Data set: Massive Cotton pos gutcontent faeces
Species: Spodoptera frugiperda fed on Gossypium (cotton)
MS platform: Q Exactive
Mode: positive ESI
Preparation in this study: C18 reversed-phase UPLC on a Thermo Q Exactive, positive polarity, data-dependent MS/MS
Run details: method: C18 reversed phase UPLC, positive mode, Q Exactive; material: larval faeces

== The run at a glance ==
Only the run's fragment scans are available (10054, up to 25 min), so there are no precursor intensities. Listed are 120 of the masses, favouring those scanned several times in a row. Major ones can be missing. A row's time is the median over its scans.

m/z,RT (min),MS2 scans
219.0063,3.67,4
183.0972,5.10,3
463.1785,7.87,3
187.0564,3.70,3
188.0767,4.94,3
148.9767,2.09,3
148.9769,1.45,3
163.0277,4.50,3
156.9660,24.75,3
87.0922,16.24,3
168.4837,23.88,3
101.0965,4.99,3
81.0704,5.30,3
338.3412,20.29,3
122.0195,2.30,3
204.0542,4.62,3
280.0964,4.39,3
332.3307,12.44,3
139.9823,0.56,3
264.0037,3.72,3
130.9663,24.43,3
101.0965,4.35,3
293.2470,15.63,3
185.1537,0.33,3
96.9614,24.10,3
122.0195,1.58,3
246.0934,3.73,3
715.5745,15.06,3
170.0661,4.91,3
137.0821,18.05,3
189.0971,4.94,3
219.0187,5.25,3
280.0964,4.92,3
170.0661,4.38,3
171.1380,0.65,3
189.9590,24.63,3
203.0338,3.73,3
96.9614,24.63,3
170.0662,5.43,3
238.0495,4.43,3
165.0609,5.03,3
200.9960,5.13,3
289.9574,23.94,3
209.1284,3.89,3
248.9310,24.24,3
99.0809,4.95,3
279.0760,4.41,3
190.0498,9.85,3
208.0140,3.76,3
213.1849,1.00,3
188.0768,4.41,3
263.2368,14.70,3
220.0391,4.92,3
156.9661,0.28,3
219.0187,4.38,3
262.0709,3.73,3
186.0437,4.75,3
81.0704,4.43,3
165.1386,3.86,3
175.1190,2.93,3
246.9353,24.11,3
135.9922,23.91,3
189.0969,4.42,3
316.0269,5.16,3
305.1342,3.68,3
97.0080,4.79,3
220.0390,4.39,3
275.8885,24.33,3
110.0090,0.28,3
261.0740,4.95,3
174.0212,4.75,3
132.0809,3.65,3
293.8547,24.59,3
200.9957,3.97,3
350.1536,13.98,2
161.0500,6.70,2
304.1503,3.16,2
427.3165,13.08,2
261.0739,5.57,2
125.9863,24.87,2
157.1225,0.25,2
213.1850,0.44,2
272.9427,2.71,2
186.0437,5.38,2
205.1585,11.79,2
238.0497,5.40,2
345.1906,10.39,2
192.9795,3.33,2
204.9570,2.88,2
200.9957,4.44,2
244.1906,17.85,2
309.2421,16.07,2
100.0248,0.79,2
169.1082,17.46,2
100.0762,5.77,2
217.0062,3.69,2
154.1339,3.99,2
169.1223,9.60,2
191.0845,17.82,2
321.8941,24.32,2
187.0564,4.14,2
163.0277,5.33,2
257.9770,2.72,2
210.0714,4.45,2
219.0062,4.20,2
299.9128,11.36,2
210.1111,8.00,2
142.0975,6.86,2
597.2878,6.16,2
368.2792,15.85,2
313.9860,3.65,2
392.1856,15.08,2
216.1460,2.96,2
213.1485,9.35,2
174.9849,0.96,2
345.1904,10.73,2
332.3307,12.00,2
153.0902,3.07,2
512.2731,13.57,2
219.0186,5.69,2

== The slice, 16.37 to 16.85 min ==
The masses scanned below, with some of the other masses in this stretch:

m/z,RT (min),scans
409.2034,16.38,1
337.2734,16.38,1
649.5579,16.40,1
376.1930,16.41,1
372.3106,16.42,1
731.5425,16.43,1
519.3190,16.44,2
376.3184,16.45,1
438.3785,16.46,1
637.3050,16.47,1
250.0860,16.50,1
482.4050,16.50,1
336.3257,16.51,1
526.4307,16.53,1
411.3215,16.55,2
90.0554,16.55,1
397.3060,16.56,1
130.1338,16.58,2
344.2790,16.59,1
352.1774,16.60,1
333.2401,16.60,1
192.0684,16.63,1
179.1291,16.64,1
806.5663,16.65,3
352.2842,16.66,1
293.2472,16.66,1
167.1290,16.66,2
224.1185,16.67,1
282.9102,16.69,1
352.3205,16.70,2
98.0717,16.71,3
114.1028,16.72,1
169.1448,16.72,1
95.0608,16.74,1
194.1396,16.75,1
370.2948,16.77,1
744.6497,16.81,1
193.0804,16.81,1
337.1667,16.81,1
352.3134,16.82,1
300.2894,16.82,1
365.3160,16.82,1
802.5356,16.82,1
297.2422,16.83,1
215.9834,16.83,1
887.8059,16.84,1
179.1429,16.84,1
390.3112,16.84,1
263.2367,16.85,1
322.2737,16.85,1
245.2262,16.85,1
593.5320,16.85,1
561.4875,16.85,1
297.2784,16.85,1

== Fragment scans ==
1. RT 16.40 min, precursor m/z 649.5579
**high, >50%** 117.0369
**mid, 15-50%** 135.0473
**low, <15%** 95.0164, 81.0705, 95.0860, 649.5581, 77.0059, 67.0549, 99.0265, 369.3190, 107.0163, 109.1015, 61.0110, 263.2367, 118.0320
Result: Ranked ion formulas (unconfirmed): C41H77O3S+, score 0.73. Top candidate: [M+H]+ of C41H76O3S. If C41H77O3S+: fragments: 135.0473 C5H11O2S+, 117.0369 C5H9OS+, 99.0265 C5H7S+, 95.0860 C7H11+, 95.0164 C2H7O2S+, 81.0705 C6H9+, 77.0059 C2H5OS+, 67.0549 C5H7+. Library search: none.

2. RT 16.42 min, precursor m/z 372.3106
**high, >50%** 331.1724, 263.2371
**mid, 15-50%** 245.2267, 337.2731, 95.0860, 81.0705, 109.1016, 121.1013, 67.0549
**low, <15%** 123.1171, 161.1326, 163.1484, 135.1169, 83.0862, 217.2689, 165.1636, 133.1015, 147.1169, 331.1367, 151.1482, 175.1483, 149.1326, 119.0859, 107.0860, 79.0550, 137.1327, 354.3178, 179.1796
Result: Composition C21H42NO4+; not identified further. Estimated probability 1.00.
Assigned peaks:
- 67.0549 C5H7+
- 79.0550 C6H7+
- 81.0705 C6H9+
- 83.0862 C6H11+
- 95.0860 C7H11+
- 107.0860 C8H11+
- 109.1016 C8H13+
- 119.0859 C9H11+
- 121.1013 C9H13+
- 123.1171 C9H15+
- 133.1015 C10H13+
- 135.1169 C10H15+
- 137.1327 C10H17+
- 147.1169 C11H15+
- 149.1326 C11H17+
- 151.1482 C11H19+
- 161.1326 C12H17+
- 163.1484 C12H19+
- 165.1636 C12H21+
- 175.1483 C13H19+
- 179.1796 C13H23+
- 245.2267 C18H29+
- 263.2371 C18H31O+

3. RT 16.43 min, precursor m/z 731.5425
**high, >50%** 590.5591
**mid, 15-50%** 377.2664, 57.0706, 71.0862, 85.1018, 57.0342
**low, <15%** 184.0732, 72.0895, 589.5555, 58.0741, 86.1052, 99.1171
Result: Best ion formula, uncertain: C42H76NaO8+. Estimated probability 0.64.
Assigned peaks:
- 57.0342 C3H5O+
- 57.0706 C4H9+
- 71.0862 C5H11+
- 85.1018 C6H13+
- 377.2664 C21H38NaO4+

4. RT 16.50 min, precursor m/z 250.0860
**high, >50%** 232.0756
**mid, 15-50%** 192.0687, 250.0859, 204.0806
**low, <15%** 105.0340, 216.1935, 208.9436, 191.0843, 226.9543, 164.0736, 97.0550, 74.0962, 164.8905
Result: Composition C16H12NO2+; not identified further. Another ion of the same compound would help confirm this. Estimated probability 0.95.
Assigned peaks:
- 105.0340 C7H5O+
- 204.0806 C15H10N+ (CH2O2 lost)
- 232.0756 C16H10NO+ (H2O lost)
- 250.0859 C16H12NO2+ precursor

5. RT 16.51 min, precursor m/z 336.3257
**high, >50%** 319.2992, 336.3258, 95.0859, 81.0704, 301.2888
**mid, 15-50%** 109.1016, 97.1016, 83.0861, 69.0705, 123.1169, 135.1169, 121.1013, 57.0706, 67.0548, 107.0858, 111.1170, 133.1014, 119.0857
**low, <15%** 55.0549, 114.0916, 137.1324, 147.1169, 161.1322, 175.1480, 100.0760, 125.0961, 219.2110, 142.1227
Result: Composition C22H42NO+; not identified further. Estimated probability 0.99.
Assigned peaks:
- 55.0549 C4H7+
- 57.0706 C4H9+
- 67.0548 C5H7+
- 69.0705 C5H9+
- 81.0704 C6H9+
- 83.0861 C6H11+
- 95.0859 C7H11+
- 97.1016 C7H13+
- 100.0760 C5H10NO+
- 107.0858 C8H11+
- 109.1016 C8H13+
- 111.1170 C8H15+
- 114.0916 C6H12NO+
- 119.0857 C9H11+
- 121.1013 C9H13+
- 123.1169 C9H15+
- 125.0961 C8H13O+
- 133.1014 C10H13+
- 135.1169 C10H15+
- 137.1324 C10H17+
- 142.1227 C8H16NO+
- 147.1169 C11H15+
- 161.1322 C12H17+
- 175.1480 C13H19+
- 219.2110 C16H27+
- 301.2888 C22H37+ (H2O + NH3 lost)
- 336.3258 C22H42NO+ precursor

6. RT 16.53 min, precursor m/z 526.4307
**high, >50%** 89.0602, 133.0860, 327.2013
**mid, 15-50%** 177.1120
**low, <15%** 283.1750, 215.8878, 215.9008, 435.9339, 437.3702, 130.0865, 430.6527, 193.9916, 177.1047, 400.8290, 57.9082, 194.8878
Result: Likely formula C27H56O8 ([M+NH4]+, ion C27H60NO8+). Estimated probability 0.96. Likely class: Organooxygen compounds.
Assigned peaks:
- 283.1750 C12H27O7+
- 327.2013 C14H31O8+
Structure candidates for C27H56O8 [M+NH4]+, most likely first:
- CCCCCCCCCCCCCOCCOCCOCCOCCOCCOCCOCCO, p=19%
- CCCCCCCCCCCC(C)OCCOCCOCCOCCOCCOCCOCCO (in silico), p=10%
- something else, p=71%

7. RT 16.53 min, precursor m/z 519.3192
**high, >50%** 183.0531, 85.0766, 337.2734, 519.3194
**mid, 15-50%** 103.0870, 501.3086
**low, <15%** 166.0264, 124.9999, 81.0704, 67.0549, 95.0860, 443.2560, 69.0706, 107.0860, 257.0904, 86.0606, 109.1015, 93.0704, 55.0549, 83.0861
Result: Small ions: 107.0860 C8H11+, 103.0870 C4H11N2O+, 95.0860 C7H11+, 85.0766 C4H9N2+, 81.0704 C6H9+, 69.0706 C5H9+, 67.0549 C5H7+. Ranked ion formulas (unconfirmed): C30H44N2NaO4+, score 0.24. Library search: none.

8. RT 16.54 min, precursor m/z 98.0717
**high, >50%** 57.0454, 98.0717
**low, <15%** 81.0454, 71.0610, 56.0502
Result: Composition C4H8N3+; not identified further. Estimated probability 0.99.
Assigned peaks:
- 57.0454 C2H5N2+ (C2H3N lost)
- 71.0610 C3H7N2+ (HCN lost)
- 81.0454 C4H5N2+ (NH3 lost)
- 98.0717 C4H8N3+ precursor

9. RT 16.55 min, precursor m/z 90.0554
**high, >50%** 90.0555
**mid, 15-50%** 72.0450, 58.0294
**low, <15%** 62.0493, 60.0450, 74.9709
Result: Likely formula C3H7NO2 ([M+H]+, ion C3H8NO2+). Estimated probability 0.75.
Assigned peaks:
- 58.0294 C2H4NO+ (CH4O lost)
- 60.0450 C2H6NO+ (CH2O lost)
- 72.0450 C3H6NO+ (H2O lost)
- 90.0555 C3H8NO2+ precursor
Structure candidates for C3H7NO2 [M+H]+, most likely first:
- methoxyacetamide, COCC(N)=O, p=7%
- 3-(aminomethyl)oxiran-2-ol, NCC1OC1O, p=5%
- 2-iminopropane-1,1-diol, CC(=N)C(O)O, p=5%
- 3-(methylamino)oxiran-2-ol, CNC1OC1O, p=5%
- something else, p=78%

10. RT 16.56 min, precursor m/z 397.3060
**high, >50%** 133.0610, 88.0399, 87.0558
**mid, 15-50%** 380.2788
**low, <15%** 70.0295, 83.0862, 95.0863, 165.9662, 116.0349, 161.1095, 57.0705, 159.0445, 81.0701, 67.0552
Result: Tentatively the lipid FA 18:1 amide of asparagine (C22H40N2O4, [M+H]+). Estimated probability 0.62.
Assigned peaks:
- 57.0705 C4H9+
- 67.0552 C5H7+
- 70.0295 C3H4NO+
- 81.0701 C6H9+
- 83.0862 C6H11+
- 87.0558 C3H7N2O+
- 88.0399 C3H6NO2+
- 95.0863 C7H11+
- 116.0349 C4H6NO3+
- 133.0610 C4H9N2O3+
- 159.0445 C10H7O2+

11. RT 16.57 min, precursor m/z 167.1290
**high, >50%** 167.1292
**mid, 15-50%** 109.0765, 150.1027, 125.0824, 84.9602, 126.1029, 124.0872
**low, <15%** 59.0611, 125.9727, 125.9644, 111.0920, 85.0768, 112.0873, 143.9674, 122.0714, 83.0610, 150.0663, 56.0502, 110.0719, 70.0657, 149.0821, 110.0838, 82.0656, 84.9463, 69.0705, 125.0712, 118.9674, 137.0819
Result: Composition C8H15N4+; not identified further. Estimated probability 1.00.
Assigned peaks:
- 56.0502 C3H6N+
- 59.0611 C2H7N2+
- 69.0705 C5H9+ (C3H6N4 lost)
- 70.0657 C4H8N+ (C4H7N3 lost)
- 82.0656 C5H8N+ (C3H7N3 lost)
- 83.0610 C4H7N2+ (C4H8N2 lost)
- 85.0768 C4H9N2+ (C4H6N2 lost)
- 109.0765 C6H9N2+ (C2H6N2 lost)
- 110.0719 C5H8N3+ (C3H7N lost)
- 111.0920 C6H11N2+ (C2H4N2 lost)
- 112.0873 C5H10N3+ (C3H5N lost)
- 122.0714 C6H8N3+ (C2H7N lost)
- 124.0872 C6H10N3+ (C2H5N lost)
- 125.0824 C5H9N4+ (C3H6 lost)
- 126.1029 C6H12N3+ (C2H3N lost)
- 137.0819 C6H9N4+ (C2H6 lost)
- 150.1027 C8H12N3+ (NH3 lost)
- 167.1292 C8H15N4+ precursor

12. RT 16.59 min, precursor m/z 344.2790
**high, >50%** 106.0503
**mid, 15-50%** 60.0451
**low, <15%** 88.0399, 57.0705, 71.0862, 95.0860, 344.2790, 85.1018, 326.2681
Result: Level 2: Ser-C16:0 | C19H37NO4 | [M+H]+ | CCCCCCCCCCCCCCCC(=O)NC(CO)C(=O)O The spectrum does not place double bonds or branches.
Assigned peaks:
- 57.0705 C4H9+
- 60.0451 C2H6NO+
- 71.0862 C5H11+
- 85.1018 C6H13+
- 88.0399 C3H6NO2+
- 95.0860 C7H11+
- 106.0503 C3H8NO3+
- 344.2790 C19H38NO4+ precursor

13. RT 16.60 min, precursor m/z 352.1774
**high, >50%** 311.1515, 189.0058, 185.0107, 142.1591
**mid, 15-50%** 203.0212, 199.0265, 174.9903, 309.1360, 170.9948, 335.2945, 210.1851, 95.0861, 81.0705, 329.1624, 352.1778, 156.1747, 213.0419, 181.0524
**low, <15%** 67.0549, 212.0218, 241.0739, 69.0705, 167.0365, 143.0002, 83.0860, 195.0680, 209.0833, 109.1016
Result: Small ions: 156.1747 C10H22N+, 142.1591 C9H20N+, 109.1016 C8H13+, 95.0861 C7H11+, 83.0860 C6H11+, 81.0705 C6H9+, 69.0705 C5H9+, 67.0549 C5H7+. Formula: undetermined. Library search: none.

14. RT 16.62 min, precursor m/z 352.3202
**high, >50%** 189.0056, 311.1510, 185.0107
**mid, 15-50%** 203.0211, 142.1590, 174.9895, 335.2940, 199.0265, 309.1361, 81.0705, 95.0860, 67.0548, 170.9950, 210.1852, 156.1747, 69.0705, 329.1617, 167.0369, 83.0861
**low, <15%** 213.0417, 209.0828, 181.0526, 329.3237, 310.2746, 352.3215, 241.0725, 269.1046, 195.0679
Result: Composition C22H42NO2+; not identified further. This scan alone may not settle the call. Some main peaks are unassigned, so the spectrum may be mixed.

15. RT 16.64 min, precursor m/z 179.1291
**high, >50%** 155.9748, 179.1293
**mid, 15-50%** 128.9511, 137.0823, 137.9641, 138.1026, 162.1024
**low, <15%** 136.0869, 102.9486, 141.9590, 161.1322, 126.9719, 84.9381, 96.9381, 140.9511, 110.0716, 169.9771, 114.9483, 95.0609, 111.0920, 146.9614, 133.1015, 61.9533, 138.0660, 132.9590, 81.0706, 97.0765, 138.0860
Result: Composition C9H15N4+; not identified further.

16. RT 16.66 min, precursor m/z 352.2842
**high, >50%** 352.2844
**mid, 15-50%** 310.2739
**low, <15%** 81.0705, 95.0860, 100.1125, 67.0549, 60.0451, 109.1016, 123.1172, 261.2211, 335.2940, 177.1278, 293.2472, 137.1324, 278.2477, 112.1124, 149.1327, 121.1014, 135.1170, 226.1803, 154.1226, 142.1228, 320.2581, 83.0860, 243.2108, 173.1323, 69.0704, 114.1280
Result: Composition C21H38NO3+; not identified further. Estimated probability 0.99.
Assigned peaks:
- 60.0451 C2H6NO+
- 67.0549 C5H7+
- 69.0704 C5H9+
- 81.0705 C6H9+
- 83.0860 C6H11+
- 95.0860 C7H11+
- 100.1125 C6H14N+
- 109.1016 C8H13+
- 112.1124 C7H14N+
- 114.1280 C7H16N+
- 121.1014 C9H13+
- 123.1172 C9H15+
- 135.1170 C10H15+
- 137.1324 C10H17+
- 142.1228 C8H16NO+
- 149.1327 C11H17+
- 154.1226 C9H16NO+
- 173.1323 C13H17+
- 177.1278 C12H17O+
- 226.1803 C13H24NO2+
- 243.2108 C18H27+
- 261.2211 C18H29O+ (C3H9NO2 lost)
- 278.2477 C18H32NO+ (C3H6O2 lost)
- 310.2739 C19H36NO2+ (C2H2O lost)
- 352.2844 C21H38NO3+ precursor

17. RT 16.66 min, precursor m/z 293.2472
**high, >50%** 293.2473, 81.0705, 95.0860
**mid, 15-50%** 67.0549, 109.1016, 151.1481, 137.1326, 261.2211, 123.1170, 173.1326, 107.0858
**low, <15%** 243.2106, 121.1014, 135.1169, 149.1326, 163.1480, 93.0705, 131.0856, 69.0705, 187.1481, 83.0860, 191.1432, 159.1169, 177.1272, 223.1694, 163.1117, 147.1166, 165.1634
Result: Composition C19H33O2+; not identified further. Estimated probability 1.00.
Assigned peaks:
- 67.0549 C5H7+
- 69.0705 C5H9+
- 81.0705 C6H9+
- 83.0860 C6H11+
- 93.0705 C7H9+
- 95.0860 C7H11+
- 107.0858 C8H11+
- 109.1016 C8H13+
- 121.1014 C9H13+
- 123.1170 C9H15+
- 131.0856 C10H11+
- 135.1169 C10H15+
- 137.1326 C10H17+
- 147.1166 C11H15+
- 149.1326 C11H17+
- 151.1481 C11H19+
- 159.1169 C12H15+
- 163.1117 C11H15O+
- 163.1480 C12H19+
- 165.1634 C12H21+
- 177.1272 C12H17O+
- 191.1432 C13H19O+
- 223.1694 C14H23O2+ (C5H10 lost)
- 243.2106 C18H27+
- 261.2211 C18H29O+ (CH4O lost)
- 293.2473 C19H33O2+ precursor

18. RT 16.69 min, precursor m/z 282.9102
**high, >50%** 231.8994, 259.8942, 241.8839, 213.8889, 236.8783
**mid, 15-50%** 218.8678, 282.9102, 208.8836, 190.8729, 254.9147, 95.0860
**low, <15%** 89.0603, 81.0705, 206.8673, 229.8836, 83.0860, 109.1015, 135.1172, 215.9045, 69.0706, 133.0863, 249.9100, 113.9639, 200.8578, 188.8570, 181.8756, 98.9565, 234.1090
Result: Reads as inorganic or metal-containing ion. Estimated probability 0.80.

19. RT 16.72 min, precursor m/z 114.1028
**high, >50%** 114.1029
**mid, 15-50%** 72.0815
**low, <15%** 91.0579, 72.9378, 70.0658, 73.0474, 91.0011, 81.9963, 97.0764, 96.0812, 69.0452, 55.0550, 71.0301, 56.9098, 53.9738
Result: Composition C5H12N3+; not identified further.

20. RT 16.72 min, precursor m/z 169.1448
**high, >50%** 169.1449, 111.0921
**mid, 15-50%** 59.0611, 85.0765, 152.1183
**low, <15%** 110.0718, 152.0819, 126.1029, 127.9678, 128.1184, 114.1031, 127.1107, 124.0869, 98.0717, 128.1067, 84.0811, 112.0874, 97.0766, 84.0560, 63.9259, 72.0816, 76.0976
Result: Composition C8H17N4+; not identified further. Estimated probability 0.99.
Assigned peaks:
- 59.0611 C2H7N2+
- 72.0816 C4H10N+ (C4H7N3 lost)
- 84.0560 C3H6N3+ (C5H11N lost)
- 84.0811 C5H10N+ (C3H7N3 lost)
- 85.0765 C4H9N2+ (C4H8N2 lost)
- 97.0766 C5H9N2+ (C3H8N2 lost)
- 98.0717 C4H8N3+ (C4H9N lost)
- 110.0718 C5H8N3+ (C3H9N lost)
- 111.0921 C6H11N2+ (C2H6N2 lost)
- 112.0874 C5H10N3+ (C3H7N lost)
- 114.1031 C5H12N3+ (C3H5N lost)
- 124.0869 C6H10N3+ (C2H7N lost)
- 126.1029 C6H12N3+ (C2H5N lost)
- 128.1184 C6H14N3+ (C2H3N lost)
- 152.1183 C8H14N3+ (NH3 lost)
- 169.1449 C8H17N4+ precursor

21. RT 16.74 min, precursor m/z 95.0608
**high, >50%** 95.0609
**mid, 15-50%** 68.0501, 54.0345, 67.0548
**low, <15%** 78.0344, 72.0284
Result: Composition C5H7N2+; not identified further. Estimated probability 1.00.
Assigned peaks:
- 54.0345 C3H4N+ (C2H3N lost)
- 68.0501 C4H6N+ (HCN lost)
- 78.0344 C5H4N+ (NH3 lost)
- 95.0609 C5H7N2+ precursor

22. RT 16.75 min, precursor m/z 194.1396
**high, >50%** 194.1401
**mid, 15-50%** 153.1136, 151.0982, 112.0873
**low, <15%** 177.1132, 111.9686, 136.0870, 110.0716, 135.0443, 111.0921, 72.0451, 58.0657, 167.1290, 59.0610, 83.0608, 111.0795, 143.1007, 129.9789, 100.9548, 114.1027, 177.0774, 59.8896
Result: Composition C9H16N5+; not identified further. Estimated probability 1.00.
Assigned peaks:
- 58.0657 C3H8N+
- 59.0610 C2H7N2+
- 83.0608 C4H7N2+
- 110.0716 C5H8N3+ (C4H8N2 lost)
- 111.0921 C6H11N2+ (C3H5N3 lost)
- 112.0873 C5H10N3+ (C4H6N2 lost)
- 114.1027 C5H12N3+ (C4H4N2 lost)
- 136.0870 C7H10N3+ (C2H6N2 lost)
- 151.0982 C7H11N4+ (C2H5N lost)
- 153.1136 C7H13N4+ (C2H3N lost)
- 167.1290 C8H15N4+ (HCN lost)
- 194.1401 C9H16N5+ precursor

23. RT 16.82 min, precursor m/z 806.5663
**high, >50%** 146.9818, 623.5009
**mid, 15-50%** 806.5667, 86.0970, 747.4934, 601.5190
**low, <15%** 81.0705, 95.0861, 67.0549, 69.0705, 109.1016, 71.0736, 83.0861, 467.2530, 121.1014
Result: Likely formula C44H82NO8P ([M+Na]+, ion C44H82NNaO8P+). Estimated probability 0.83.
Assigned peaks:
- 67.0549 C5H7+
- 69.0705 C5H9+
- 81.0705 C6H9+
- 83.0861 C6H11+
- 86.0970 C5H12N+
- 95.0861 C7H11+
- 109.1016 C8H13+
- 146.9818 C2H5NaO4P+
- 747.4934 C41H73NaO8P+ (C3H9N lost)
- 806.5667 C44H82NNaO8P+ precursor

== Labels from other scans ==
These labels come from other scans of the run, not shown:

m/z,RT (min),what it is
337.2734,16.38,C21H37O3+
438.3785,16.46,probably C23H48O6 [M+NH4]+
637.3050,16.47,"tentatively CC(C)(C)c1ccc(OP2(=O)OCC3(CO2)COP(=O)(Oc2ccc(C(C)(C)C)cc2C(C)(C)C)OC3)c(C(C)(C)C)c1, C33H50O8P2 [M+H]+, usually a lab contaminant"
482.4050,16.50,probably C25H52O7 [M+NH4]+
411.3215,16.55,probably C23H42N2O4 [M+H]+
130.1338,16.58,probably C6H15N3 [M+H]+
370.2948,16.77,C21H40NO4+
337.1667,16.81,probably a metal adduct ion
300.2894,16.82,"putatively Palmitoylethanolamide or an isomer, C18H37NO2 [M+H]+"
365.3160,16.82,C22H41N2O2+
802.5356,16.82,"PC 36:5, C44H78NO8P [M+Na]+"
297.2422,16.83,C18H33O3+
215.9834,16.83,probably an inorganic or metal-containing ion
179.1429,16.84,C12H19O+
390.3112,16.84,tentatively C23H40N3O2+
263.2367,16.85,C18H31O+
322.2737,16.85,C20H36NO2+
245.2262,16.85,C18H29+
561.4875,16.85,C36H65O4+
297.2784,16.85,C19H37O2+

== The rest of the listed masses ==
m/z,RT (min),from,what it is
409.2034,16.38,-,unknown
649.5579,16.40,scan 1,unknown
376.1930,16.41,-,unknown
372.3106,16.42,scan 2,C21H42NO4+
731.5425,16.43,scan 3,tentatively C42H76NaO8+
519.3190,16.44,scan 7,unknown
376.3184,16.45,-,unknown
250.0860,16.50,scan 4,probably C16H12NO2+
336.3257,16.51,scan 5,C22H42NO+
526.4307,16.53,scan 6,probably C27H56O8 [M+NH4]+
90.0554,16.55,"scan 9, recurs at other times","probably C3H7NO2 [M+H]+ (perhaps background, or a peak's tail)"
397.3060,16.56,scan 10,"tentatively FA 18:1 amide of asparagine, C22H40N2O4 [M+H]+"
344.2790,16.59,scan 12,"putatively Ser-C16:0 or an isomer, C19H37NO4 [M+H]+"
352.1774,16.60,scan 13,unknown
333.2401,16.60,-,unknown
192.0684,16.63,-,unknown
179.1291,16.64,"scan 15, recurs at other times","probably C9H15N4+ (perhaps background, or a peak's tail)"
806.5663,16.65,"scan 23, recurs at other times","probably C44H82NO8P [M+Na]+ (perhaps background, or a peak's tail)"
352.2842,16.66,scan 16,C21H38NO3+
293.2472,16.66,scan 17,C19H33O2+
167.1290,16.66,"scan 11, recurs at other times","C8H15N4+ (perhaps background, or a peak's tail)"
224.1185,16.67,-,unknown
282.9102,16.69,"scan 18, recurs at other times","probably an inorganic or metal-containing ion (perhaps background, or a peak's tail)"
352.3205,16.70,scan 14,probably C22H42NO2+ (the spectrum may be mixed)
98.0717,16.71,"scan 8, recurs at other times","C4H8N3+ (perhaps background, or a peak's tail)"
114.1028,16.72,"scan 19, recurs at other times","probably C5H12N3+ (perhaps background, or a peak's tail)"
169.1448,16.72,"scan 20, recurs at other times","C8H17N4+ (perhaps background, or a peak's tail)"
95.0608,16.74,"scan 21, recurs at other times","C5H7N2+ (perhaps background, or a peak's tail)"
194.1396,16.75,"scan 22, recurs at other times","C9H16N5+ (perhaps background, or a peak's tail)"
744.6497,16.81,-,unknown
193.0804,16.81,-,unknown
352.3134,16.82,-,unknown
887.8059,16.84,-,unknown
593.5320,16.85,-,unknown